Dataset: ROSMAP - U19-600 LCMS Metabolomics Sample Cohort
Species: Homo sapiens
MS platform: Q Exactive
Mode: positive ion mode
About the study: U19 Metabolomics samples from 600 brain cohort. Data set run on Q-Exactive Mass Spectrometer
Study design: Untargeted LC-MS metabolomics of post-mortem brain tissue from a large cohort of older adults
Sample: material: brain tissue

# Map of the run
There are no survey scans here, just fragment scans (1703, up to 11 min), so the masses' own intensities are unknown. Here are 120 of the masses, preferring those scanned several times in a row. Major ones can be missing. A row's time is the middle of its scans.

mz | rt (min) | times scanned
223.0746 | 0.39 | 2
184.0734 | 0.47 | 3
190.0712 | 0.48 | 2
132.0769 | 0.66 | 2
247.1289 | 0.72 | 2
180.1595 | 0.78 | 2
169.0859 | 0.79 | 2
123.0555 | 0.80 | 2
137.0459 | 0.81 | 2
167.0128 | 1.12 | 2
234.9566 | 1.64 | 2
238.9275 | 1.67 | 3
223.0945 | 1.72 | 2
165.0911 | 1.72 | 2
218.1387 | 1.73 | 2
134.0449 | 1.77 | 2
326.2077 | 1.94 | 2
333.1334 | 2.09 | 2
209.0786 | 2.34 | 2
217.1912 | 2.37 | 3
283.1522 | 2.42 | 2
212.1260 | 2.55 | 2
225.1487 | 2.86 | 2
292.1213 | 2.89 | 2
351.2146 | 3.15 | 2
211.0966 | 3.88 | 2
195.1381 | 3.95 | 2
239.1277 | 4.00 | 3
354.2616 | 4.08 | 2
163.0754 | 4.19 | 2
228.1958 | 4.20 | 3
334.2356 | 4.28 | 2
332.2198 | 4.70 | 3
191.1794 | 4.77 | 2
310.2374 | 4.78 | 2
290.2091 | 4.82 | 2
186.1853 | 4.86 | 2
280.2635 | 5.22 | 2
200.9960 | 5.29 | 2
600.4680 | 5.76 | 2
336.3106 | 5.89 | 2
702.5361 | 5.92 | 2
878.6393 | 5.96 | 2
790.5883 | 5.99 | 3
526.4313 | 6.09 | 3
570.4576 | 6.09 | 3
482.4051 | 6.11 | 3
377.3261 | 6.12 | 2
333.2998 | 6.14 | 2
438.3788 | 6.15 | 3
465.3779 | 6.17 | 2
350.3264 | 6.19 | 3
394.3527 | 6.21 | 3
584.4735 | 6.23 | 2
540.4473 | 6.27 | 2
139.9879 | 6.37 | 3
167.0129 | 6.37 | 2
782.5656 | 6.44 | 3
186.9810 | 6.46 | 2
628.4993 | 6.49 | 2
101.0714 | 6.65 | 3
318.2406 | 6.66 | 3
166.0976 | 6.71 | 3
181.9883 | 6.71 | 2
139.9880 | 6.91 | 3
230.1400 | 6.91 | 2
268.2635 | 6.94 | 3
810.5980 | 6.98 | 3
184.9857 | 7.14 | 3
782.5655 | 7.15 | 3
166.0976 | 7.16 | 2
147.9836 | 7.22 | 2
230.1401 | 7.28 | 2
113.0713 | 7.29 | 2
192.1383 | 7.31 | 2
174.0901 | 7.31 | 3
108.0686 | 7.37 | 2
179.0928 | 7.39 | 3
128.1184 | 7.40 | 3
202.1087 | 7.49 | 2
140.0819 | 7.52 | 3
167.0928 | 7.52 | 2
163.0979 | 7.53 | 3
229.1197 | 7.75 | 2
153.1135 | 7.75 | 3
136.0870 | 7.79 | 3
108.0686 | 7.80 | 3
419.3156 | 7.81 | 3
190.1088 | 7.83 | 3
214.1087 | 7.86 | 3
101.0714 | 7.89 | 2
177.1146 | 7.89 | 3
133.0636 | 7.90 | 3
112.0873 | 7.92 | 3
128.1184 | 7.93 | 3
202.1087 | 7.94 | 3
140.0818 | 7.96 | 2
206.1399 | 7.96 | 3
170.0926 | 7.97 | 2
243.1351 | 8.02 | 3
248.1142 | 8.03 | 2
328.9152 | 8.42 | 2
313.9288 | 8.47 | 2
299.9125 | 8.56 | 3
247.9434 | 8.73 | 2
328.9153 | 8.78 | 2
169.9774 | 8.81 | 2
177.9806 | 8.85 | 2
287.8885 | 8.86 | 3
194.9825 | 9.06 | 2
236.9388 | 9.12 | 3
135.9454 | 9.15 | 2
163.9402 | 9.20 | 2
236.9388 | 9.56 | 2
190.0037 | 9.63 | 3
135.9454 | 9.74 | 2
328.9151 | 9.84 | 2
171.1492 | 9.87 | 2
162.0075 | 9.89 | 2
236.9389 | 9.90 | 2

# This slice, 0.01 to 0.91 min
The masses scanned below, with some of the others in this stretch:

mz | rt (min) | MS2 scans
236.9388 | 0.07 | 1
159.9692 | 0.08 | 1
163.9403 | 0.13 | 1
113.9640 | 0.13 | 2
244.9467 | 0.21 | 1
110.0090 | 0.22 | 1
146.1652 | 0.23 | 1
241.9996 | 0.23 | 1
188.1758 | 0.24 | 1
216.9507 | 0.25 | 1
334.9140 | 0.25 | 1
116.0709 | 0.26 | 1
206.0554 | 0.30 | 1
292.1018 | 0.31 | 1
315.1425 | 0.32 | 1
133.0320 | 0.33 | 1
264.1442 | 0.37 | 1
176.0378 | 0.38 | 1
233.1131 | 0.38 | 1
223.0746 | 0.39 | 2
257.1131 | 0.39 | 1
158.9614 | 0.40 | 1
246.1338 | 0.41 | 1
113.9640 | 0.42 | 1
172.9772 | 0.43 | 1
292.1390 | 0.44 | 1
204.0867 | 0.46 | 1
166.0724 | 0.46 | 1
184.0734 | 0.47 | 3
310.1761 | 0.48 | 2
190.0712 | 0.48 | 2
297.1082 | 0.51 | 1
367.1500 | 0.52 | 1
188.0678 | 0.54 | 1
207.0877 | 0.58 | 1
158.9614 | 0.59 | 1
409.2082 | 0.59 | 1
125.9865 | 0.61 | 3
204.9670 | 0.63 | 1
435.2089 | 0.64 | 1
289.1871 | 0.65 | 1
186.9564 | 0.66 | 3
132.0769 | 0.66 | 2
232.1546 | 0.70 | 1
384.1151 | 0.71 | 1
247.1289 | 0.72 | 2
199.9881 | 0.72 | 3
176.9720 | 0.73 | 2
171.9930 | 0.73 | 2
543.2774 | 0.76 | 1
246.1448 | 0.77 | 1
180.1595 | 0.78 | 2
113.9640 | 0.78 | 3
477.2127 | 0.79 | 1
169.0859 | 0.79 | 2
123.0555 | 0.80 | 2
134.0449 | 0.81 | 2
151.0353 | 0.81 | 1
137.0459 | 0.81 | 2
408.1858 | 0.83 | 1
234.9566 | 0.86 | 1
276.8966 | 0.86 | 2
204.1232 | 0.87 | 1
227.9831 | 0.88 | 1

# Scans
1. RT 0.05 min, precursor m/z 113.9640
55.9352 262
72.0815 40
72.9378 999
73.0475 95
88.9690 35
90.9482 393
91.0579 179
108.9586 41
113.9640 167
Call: Probably not a sample metabolite as such: iron adduct ion, FeC2H4NO+.

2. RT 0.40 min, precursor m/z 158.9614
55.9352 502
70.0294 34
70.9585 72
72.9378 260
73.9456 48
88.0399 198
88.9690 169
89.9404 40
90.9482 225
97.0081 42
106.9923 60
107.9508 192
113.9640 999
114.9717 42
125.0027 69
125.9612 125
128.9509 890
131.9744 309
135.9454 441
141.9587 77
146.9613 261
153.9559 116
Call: Reads as salt cluster ion.

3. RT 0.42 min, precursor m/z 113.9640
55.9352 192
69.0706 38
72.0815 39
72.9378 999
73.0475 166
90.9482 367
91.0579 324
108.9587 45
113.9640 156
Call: Probably not a sample metabolite as such: iron adduct ion, FeC2H4NO+.

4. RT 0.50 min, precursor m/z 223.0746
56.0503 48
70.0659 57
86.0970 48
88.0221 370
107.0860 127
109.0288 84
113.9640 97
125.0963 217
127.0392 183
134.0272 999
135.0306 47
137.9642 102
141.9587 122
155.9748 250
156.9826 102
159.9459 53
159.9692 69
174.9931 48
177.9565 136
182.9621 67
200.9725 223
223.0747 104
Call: [M+H]+ of C7H14N2O4S, probably Cystathionine, NC(CCSCC(N)C(=O)O)C(=O)O. Class: Carboxylic acids and derivatives.
Possible structures for C7H14N2O4S [M+H]+ (probability): Cystathionine, NC(CCSCC(N)C(=O)O)C(=O)O, p=76% | other, p=24%

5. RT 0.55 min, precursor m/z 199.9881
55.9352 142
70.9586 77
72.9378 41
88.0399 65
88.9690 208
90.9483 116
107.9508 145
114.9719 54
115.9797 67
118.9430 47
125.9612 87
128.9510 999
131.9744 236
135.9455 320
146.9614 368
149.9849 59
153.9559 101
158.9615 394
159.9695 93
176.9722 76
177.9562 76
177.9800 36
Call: Reads as inorganic or metal-containing ion.

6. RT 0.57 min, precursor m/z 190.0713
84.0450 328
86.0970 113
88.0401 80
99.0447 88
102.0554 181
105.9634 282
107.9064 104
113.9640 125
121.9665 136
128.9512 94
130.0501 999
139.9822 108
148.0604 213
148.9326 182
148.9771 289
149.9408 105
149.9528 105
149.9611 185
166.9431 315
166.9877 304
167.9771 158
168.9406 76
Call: [M+H]+ of C7H11NO5; best candidate, uncertain: N-acetyl-dl-glutamic acid, CC(=O)NC(CCC(=O)O)C(=O)O. Some main peaks are unassigned, so the spectrum may be mixed.

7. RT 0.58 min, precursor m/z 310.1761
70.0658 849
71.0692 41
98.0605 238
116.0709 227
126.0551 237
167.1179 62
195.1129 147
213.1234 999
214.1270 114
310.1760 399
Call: Fragment formulas: 213.1234 C10H17N2O3+, 195.1129 C10H15N2O2+, 126.0551 C6H8NO2+, 116.0709 C5H10NO2+, 98.0605 C5H8NO+, 70.0658 C4H8N+. Likely Pro-Pro-Pro, O=C(O)C1CCCN1C(=O)C1CCCN1C(=O)C1CCCN1 or a close isomer (C15H23N3O4, [M+H]+). Class: Polypeptides.

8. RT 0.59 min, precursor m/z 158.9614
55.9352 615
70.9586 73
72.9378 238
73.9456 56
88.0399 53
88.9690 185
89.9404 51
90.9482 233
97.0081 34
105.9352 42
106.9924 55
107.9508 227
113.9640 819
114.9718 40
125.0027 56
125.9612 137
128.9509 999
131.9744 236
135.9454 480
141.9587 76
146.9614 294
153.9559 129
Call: Reads as salt cluster ion.

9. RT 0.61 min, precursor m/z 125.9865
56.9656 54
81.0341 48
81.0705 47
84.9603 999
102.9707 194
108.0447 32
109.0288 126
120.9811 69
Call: Probably not a sample metabolite as such: calcium adduct ion, CaC3H4NO2+.

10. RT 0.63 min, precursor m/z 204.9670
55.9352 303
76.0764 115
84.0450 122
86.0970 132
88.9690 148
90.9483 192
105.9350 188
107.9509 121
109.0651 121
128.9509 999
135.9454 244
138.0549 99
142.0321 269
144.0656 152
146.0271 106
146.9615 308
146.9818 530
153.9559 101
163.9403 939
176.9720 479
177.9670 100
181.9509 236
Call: Reads as inorganic or metal-containing ion.

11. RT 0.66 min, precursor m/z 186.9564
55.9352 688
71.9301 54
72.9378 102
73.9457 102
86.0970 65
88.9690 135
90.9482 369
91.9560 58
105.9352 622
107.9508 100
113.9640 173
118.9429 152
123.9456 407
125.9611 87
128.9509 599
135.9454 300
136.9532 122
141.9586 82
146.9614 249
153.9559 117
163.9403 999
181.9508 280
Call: Reads as inorganic or metal-containing ion.

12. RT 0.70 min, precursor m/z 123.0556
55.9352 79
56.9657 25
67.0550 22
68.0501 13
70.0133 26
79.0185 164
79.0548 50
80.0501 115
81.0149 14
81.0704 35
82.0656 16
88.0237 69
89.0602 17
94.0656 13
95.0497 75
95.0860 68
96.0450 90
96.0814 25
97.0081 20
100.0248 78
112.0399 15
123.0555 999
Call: Fragments: 96.0450 C5H6NO+, 80.0501 C5H6N+, 79.0185 C5H3O+, 67.0550 C5H7+. [M+H]+ of C6H6N2O, probably Nicotinamide, NC(=O)c1cccnc1.

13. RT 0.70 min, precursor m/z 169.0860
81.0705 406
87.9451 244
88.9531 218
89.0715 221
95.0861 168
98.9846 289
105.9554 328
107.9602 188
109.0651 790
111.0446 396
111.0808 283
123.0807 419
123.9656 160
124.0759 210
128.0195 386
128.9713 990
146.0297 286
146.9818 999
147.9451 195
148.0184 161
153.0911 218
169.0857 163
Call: The ion is C9H13O3+. This scan alone may not settle the call. Some main peaks are unassigned, so the spectrum may be mixed.

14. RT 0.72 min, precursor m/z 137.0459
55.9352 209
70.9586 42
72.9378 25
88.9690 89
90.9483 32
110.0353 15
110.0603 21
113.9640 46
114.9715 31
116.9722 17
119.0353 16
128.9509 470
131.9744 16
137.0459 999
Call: The ion is C5H5N4O+. This scan alone may not settle the call.

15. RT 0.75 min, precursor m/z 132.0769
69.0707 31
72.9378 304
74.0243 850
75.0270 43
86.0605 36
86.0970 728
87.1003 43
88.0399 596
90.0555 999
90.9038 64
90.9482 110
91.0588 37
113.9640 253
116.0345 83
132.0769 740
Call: Fragments: 90.0555 C3H8NO2+, 74.0243 C2H4NO2+. [M+H]+ of C4H9N3O2, probably Creatine, CN(CC(=O)O)C(=N)N. Class: Carboxylic acids and derivatives.
Possible structures for C4H9N3O2 [M+H]+ (probability): Creatine, CN(CC(=O)O)C(=N)N, p=84% | other, p=16%

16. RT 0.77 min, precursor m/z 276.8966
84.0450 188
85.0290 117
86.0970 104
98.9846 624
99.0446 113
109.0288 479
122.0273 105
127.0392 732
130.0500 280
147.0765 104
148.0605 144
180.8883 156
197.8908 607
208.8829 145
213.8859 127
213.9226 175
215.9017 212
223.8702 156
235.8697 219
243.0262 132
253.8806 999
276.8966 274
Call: Reads as inorganic or metal-containing ion.

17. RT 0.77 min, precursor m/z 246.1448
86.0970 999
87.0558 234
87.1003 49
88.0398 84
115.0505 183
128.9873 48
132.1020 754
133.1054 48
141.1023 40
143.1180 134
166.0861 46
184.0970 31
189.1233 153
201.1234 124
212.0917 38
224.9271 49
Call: Peaks explained: 189.1233 C8H17N2O3+, 143.1180 C7H15N2O+, 132.1020 C6H14NO2+, 115.0505 C4H7N2O2+, 87.0558 C3H7N2O+, 86.0970 C5H12N+. Tentatively Gly-Gly-Leu, CC(C)CC(NC(=O)CNC(=O)CN)C(=O)O or a related isomer (C10H19N3O4, [M+H]+). Class: Carboxylic acids and derivatives.

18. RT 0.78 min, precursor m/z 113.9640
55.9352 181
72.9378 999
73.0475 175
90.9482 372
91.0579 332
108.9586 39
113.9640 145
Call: Probably not a sample metabolite as such: iron adduct ion, FeC2H4NO+.

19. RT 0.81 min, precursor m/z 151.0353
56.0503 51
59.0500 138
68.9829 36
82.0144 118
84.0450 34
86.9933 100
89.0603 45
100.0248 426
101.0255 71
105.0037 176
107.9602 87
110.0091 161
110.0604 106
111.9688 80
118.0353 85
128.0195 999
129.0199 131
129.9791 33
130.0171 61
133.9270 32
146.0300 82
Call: Probably not a sample metabolite as such: magnesium adduct ion, MgC5H7N2O2+.

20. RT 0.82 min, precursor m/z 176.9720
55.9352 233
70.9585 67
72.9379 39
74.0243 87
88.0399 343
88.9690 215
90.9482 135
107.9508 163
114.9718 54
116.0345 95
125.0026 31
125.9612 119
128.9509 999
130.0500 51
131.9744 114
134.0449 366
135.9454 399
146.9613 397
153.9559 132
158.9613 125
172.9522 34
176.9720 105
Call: Reads as inorganic or metal-containing ion.

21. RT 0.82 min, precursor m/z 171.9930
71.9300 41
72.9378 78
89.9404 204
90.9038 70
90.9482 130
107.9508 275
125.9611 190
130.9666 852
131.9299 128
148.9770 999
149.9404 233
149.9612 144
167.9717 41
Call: Reads as inorganic or metal-containing ion.

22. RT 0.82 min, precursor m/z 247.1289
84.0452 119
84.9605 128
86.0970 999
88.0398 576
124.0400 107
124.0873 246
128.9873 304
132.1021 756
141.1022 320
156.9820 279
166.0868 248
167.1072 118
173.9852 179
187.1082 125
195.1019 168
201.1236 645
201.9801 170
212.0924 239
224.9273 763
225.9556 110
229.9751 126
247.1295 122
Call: Assigned product ions: 201.1236 C9H17N2O3+, 132.1021 C6H14NO2+, 88.0398 C3H6NO2+, 86.0970 C5H12N+. C10H19N2O5+; most likely C10H18N2O5 as [M+H]+. No structure assigned. Class: Carboxylic acids and derivatives.
Possible structures for C10H18N2O5 [M+H]+ (probability): Asp-Ile, CCC(C)C(NC(=O)C(N)CC(=O)O)C(=O)O, p=7% | aspartylleucine, CC(C)CC(NC(=O)C(N)CC(=O)O)C(=O)O, p=4% | other, p=89%

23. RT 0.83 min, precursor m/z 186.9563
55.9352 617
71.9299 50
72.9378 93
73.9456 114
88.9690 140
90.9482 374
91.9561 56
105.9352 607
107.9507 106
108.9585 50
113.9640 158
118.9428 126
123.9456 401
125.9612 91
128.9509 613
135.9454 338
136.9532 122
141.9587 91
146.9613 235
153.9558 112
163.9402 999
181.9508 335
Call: Reads as inorganic or metal-containing ion.

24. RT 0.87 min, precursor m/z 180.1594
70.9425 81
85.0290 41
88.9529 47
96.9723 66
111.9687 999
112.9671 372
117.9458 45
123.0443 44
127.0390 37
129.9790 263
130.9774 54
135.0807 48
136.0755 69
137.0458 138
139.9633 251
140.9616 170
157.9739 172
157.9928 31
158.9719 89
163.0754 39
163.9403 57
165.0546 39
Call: Reads as inorganic or metal-containing ion. This scan alone may not settle the call.

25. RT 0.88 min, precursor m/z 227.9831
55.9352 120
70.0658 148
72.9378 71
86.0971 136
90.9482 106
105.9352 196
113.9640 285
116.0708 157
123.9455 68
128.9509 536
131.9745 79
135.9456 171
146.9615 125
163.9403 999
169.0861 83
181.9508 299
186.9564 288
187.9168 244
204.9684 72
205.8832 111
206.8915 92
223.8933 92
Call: Reads as inorganic or metal-containing ion.

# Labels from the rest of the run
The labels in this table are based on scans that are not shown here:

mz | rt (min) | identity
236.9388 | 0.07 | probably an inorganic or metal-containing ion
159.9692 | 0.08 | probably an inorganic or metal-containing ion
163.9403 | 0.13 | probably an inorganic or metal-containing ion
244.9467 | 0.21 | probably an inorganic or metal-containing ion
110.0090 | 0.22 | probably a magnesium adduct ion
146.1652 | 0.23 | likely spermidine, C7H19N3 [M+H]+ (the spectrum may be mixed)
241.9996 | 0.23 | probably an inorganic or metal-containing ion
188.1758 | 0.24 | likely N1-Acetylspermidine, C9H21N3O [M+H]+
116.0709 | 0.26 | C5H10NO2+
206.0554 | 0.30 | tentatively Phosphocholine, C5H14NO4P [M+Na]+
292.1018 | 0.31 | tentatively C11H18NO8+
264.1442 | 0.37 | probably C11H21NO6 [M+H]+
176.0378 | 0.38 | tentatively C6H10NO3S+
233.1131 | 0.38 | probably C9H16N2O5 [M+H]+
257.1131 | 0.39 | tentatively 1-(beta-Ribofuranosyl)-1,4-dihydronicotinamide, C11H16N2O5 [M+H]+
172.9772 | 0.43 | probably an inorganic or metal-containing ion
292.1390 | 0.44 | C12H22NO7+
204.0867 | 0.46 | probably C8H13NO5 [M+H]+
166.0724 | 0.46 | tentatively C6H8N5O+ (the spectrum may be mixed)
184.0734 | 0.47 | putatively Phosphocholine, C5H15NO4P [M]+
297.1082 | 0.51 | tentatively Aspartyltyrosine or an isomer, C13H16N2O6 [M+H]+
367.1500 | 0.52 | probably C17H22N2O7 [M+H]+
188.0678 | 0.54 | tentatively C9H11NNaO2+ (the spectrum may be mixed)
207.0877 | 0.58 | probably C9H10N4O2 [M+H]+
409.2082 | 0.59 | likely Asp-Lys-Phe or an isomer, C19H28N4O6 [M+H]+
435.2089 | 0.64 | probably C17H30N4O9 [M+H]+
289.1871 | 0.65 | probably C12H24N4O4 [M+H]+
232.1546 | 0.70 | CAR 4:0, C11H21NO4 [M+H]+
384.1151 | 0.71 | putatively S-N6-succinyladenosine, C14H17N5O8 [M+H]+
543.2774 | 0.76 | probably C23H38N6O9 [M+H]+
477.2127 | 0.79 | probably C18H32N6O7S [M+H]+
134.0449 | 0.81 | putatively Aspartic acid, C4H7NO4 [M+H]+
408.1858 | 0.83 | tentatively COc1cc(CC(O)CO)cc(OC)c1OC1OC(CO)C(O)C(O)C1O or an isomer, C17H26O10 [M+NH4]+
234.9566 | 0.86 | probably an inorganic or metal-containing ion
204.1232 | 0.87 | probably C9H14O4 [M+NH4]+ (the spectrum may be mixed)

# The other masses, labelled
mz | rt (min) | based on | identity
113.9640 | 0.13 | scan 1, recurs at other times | probably an iron adduct ion (perhaps background, or a peak's tail)
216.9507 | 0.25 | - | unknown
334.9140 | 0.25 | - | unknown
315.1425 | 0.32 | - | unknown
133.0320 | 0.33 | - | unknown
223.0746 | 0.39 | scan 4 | likely Cystathionine, C7H14N2O4S [M+H]+
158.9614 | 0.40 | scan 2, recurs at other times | probably a salt cluster ion (perhaps background, or a peak's tail)
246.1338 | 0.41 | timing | probably [M+H-H2O]+ of the molecule that gives 264.1442 (C11H21NO6)
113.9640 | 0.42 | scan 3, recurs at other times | probably an iron adduct ion (perhaps background, or a peak's tail)
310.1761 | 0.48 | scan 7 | likely Pro-Pro-Pro or an isomer, C15H23N3O4 [M+H]+
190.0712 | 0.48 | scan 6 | tentatively N-acetyl-dl-glutamic acid, C7H11NO5 [M+H]+ (the spectrum may be mixed)
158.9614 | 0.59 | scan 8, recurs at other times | probably a salt cluster ion (perhaps background, or a peak's tail)
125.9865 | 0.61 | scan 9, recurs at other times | probably a calcium adduct ion (perhaps background, or a peak's tail)
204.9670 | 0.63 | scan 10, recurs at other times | probably an inorganic or metal-containing ion (perhaps background, or a peak's tail)
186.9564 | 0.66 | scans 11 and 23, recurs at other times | probably an inorganic or metal-containing ion (perhaps background, or a peak's tail)
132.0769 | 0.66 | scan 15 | likely Creatine, C4H9N3O2 [M+H]+
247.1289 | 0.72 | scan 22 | probably C10H18N2O5 [M+H]+
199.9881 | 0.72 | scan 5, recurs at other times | probably an inorganic or metal-containing ion (perhaps background, or a peak's tail)
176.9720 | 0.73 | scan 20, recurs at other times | probably an inorganic or metal-containing ion (perhaps background, or a peak's tail)
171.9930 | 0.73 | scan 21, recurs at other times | probably an inorganic or metal-containing ion (perhaps background, or a peak's tail)
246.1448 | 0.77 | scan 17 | tentatively Gly-Gly-Leu or an isomer, C10H19N3O4 [M+H]+
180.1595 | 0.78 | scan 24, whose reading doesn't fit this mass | unknown
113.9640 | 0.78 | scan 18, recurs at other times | probably an iron adduct ion (perhaps background, or a peak's tail)
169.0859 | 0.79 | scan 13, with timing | probably [M+H-H2O]+ of the molecule that gives 204.1232 (C9H14O4)
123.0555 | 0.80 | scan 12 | likely Nicotinamide, C6H6N2O [M+H]+
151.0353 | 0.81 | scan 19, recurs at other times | probably a magnesium adduct ion (perhaps background, or a peak's tail)
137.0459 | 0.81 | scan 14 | probably C5H5N4O+
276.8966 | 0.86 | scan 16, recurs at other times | probably an inorganic or metal-containing ion (perhaps background, or a peak's tail)
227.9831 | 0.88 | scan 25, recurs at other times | probably an inorganic or metal-containing ion (perhaps background, or a peak's tail)

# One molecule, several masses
- At 0.37 min, 2 masses probably come from one molecule, C11H21NO6: 264.1442 [M+H]+ and 246.1338 [M+H-H2O]+.
- At 0.87 min, 2 masses probably come from one molecule, C9H14O4: 204.1232 [M+NH4]+ and 169.0859 [M+H-H2O]+.